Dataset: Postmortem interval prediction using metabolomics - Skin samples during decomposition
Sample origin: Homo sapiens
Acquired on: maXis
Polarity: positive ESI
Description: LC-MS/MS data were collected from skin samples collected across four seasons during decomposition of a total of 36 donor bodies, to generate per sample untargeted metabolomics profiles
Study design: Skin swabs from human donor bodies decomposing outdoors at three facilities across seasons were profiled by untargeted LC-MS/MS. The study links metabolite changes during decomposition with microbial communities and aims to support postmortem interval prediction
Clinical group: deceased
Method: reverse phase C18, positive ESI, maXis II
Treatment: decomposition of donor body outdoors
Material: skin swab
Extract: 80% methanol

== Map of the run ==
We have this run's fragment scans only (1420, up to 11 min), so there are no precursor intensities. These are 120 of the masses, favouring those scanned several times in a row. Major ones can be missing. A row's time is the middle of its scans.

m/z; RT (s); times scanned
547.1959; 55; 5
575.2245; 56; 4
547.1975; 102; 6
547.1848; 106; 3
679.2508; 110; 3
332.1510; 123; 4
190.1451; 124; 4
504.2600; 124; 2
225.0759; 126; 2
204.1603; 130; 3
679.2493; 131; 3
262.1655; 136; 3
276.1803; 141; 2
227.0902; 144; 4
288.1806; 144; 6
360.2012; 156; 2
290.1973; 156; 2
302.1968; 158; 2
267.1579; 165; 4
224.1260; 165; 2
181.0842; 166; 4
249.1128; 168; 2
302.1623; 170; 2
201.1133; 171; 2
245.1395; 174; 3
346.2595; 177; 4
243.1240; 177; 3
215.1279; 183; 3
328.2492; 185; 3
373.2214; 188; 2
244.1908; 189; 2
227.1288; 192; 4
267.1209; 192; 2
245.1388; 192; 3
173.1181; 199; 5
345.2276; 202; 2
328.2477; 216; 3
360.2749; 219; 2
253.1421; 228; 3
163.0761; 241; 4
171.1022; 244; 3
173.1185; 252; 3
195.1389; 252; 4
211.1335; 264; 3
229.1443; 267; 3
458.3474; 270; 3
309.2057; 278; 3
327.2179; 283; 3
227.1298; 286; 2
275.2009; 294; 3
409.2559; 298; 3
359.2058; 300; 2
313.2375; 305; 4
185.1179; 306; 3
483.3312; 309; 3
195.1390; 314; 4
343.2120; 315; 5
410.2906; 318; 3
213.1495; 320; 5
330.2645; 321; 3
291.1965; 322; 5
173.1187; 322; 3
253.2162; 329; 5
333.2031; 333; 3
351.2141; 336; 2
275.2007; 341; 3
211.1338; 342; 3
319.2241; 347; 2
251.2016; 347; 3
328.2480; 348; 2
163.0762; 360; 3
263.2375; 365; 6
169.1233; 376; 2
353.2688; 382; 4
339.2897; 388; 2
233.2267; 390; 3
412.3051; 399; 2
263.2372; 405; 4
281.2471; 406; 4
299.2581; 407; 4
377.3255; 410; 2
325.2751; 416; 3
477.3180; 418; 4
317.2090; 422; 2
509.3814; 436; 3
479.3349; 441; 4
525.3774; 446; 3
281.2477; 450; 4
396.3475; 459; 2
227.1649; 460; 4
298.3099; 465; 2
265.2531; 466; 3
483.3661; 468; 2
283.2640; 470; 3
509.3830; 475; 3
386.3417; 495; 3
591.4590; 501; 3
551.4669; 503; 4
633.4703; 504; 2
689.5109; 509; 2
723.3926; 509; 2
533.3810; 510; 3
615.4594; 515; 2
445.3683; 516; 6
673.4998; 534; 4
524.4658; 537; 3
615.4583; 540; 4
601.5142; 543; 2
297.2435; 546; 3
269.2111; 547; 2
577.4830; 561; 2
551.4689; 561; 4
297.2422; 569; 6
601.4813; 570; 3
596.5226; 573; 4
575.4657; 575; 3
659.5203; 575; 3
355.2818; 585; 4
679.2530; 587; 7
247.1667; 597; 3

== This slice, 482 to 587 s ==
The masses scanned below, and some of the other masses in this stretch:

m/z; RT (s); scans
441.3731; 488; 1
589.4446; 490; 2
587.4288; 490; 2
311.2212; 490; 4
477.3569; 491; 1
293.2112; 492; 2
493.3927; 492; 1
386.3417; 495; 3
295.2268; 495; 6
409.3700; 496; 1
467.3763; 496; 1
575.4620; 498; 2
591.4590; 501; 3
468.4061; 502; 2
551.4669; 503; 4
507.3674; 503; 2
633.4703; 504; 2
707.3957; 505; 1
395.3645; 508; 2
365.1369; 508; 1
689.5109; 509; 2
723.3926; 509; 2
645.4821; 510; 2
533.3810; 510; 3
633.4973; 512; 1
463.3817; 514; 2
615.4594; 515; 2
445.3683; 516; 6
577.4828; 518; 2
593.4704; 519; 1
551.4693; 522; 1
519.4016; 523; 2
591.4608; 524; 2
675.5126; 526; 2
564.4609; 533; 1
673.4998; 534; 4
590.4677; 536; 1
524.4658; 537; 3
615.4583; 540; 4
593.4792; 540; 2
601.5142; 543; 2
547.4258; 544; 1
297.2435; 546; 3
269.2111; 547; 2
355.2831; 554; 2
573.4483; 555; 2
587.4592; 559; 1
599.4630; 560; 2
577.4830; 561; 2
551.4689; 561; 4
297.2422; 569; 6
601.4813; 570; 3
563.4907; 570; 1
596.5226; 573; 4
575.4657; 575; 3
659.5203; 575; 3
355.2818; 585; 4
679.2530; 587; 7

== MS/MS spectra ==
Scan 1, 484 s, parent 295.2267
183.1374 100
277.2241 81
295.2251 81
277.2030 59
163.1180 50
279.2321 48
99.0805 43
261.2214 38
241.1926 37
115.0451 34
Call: Composition C18H31O3+; not identified further. A better scan would help confirm this. Some main peaks are unassigned, so the spectrum may be mixed.

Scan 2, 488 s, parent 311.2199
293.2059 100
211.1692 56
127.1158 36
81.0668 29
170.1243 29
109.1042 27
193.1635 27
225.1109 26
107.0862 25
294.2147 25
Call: Best ion formula, uncertain: C18H31O4+.

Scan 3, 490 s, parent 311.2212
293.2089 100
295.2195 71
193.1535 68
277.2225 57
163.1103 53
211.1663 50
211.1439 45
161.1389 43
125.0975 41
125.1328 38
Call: Best ion formula, uncertain: C18H31O4+.

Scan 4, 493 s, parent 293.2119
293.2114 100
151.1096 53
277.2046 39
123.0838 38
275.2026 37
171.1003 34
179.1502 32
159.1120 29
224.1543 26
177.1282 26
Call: Best ion formula, uncertain: C18H29O3+. The call may need more than this one scan. Some main peaks are unassigned, so the spectrum may be mixed.

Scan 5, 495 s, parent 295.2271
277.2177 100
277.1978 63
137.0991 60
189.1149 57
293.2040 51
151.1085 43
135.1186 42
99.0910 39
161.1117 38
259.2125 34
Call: Best ion formula, uncertain: C18H31O3+. Some main peaks are unassigned, so the spectrum may be mixed.

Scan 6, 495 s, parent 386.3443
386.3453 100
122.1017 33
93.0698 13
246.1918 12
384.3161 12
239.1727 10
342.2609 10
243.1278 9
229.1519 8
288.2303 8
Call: Best ion formula, uncertain: C26H44NO+. A better scan would help confirm this.

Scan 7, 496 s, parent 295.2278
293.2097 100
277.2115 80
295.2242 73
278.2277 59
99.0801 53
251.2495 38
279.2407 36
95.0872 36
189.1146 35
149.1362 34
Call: Best ion formula, uncertain: C18H31O3+. A better scan would help confirm this. Some main peaks are unassigned, so the spectrum may be mixed.

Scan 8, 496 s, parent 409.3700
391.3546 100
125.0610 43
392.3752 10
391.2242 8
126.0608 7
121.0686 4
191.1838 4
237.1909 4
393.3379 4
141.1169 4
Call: Formula candidates: C26H49O3+ 0.28.

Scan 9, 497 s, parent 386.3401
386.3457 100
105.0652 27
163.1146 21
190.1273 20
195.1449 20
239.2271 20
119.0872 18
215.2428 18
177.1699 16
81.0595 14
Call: Composition C26H44NO+; not identified further. A better scan would help confirm this.

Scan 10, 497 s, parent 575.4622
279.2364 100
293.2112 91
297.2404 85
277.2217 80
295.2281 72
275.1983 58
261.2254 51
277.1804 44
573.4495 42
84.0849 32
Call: Best ion formula, uncertain: C36H63O5+. A better scan would help confirm this. Some main peaks are unassigned, so the spectrum may be mixed.

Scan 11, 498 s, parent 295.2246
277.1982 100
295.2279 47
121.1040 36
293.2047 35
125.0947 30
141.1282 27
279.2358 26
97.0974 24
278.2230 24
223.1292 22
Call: Composition C18H31O3+; not identified further. A better scan would help confirm this. Some main peaks are unassigned, so the spectrum may be mixed.

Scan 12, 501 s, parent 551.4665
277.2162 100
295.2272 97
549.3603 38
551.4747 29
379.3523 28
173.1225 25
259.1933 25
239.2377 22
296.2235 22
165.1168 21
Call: Best ion formula, uncertain: C34H63O5+. Some main peaks are unassigned, so the spectrum may be mixed.

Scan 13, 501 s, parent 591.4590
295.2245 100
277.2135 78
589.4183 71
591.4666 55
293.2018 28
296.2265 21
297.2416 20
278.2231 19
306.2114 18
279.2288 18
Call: Not annotated.

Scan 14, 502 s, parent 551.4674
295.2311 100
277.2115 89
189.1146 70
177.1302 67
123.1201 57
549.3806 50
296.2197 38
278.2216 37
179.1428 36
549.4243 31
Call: Composition C34H63O5+; not identified further. A better scan would help confirm this. Some main peaks are unassigned, so the spectrum may be mixed.

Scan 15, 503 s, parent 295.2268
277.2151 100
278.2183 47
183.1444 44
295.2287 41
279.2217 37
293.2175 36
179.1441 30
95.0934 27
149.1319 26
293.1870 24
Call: Tentatively the lipid FA 18:3;O (C18H30O3, [M+H]+). Some main peaks are unassigned, so the spectrum may be mixed.

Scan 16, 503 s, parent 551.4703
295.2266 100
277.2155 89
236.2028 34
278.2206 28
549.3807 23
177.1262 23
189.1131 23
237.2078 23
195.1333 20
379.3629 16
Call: Best ion formula, uncertain: C34H63O5+. A better scan would help confirm this. Confidence 0.81.
Peaks:
  m/z 177.1262 C12H17O+
  m/z 189.1131 C9H17O4+
  m/z 277.2155 C18H29O2+
  m/z 295.2266 C18H31O3+

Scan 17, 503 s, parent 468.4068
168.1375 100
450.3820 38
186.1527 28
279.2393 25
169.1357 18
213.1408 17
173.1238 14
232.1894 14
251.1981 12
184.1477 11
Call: Best ion formula, uncertain: C28H54NO4+. A better scan would help confirm this.

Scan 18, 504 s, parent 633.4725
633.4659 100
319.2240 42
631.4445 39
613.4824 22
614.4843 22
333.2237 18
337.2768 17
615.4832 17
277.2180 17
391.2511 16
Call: No annotation.

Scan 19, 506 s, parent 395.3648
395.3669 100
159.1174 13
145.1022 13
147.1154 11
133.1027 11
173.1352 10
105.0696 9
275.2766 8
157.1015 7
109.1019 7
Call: Best ion formula, uncertain: C29H47+. Confidence 0.81.
Peaks:
  m/z 105.0696 C8H9+
  m/z 109.1019 C8H13+
  m/z 133.1027 C10H13+
  m/z 145.1022 C11H13+
  m/z 147.1154 C11H15+
  m/z 157.1015 C12H13+
  m/z 159.1174 C12H15+
  m/z 275.2766 C20H35+ (C9H12 lost)
  m/z 395.3669 C29H47+ (precursor)

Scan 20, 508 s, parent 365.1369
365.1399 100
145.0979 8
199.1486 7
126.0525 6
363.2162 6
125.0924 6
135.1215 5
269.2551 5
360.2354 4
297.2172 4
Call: Best ion formula, uncertain: C20H22NaO5+. Another ion of the same compound would help confirm this.

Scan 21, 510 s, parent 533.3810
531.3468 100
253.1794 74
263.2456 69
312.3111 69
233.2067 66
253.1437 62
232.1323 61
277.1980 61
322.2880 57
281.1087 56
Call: Best ion formula, uncertain: C30H54NaO6+. Another ion of the same compound would help confirm this.

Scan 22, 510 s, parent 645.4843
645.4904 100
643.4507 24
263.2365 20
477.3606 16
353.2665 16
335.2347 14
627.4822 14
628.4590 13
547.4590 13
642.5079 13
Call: Best ion formula, uncertain: C34H70NaO9+. Another ion of the same compound would help confirm this.

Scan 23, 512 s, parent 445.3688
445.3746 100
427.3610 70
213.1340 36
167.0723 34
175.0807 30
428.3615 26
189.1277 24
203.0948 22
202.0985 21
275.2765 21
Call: Neutral losses: H2O to 427.3610.

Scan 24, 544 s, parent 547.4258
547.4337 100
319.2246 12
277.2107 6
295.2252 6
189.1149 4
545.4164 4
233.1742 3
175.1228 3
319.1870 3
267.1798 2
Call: Best ion formula, uncertain: C32H60NaO5+. Another ion of the same compound would help confirm this.

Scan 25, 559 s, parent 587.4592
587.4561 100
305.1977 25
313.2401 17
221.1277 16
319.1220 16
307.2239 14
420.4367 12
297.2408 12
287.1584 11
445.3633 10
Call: Formula candidates: C32H63N2O7+ 0.18.

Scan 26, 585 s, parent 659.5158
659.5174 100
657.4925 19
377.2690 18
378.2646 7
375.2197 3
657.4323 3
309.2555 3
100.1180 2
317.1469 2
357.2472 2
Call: Best ion formula, uncertain: C39H72NaO6+. A better scan would help confirm this.

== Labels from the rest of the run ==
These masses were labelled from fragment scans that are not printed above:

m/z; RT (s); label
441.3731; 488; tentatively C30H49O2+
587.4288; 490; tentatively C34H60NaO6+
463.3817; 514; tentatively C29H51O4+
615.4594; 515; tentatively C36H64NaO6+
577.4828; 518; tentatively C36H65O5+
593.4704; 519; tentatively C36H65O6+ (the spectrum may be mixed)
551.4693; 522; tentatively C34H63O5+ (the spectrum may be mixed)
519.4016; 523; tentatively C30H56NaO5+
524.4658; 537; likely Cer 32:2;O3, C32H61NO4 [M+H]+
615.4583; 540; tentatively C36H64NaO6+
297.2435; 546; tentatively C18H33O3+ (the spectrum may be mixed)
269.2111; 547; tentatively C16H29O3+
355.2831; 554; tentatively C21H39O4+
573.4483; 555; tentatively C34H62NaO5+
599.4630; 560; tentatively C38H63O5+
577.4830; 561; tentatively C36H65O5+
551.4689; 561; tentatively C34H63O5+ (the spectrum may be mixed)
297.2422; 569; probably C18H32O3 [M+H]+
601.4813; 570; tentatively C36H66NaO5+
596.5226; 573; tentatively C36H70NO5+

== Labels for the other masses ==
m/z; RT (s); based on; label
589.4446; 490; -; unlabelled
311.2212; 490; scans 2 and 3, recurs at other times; tentatively C18H31O4+ (perhaps background, or a peak's tail)
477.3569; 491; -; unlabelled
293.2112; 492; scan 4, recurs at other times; tentatively C18H29O3+ (the spectrum may be mixed) (perhaps background, or a peak's tail)
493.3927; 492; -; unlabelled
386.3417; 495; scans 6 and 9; tentatively C26H44NO+
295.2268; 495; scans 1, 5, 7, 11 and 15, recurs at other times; tentatively FA 18:3;O, C18H30O3 [M+H]+ (the spectrum may be mixed) (perhaps background, or a peak's tail)
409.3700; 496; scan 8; unlabelled
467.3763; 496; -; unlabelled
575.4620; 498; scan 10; tentatively C36H63O5+ (the spectrum may be mixed)
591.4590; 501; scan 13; unlabelled
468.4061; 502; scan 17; tentatively C28H54NO4+
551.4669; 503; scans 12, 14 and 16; tentatively C34H63O5+ (the spectrum may be mixed)
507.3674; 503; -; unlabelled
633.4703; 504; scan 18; unlabelled
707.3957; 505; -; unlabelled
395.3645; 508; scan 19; tentatively C29H47+
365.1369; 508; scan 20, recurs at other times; tentatively C20H22NaO5+ (perhaps background, or a peak's tail)
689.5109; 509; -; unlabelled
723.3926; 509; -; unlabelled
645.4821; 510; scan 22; tentatively C34H70NaO9+
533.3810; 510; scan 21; tentatively C30H54NaO6+
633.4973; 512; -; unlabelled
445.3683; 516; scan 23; unlabelled
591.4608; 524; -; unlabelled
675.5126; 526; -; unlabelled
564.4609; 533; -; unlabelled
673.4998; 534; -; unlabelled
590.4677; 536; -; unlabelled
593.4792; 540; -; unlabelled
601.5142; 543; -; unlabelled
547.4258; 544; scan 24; tentatively C32H60NaO5+
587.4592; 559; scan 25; unlabelled
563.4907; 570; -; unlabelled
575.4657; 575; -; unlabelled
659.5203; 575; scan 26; tentatively C39H72NaO6+
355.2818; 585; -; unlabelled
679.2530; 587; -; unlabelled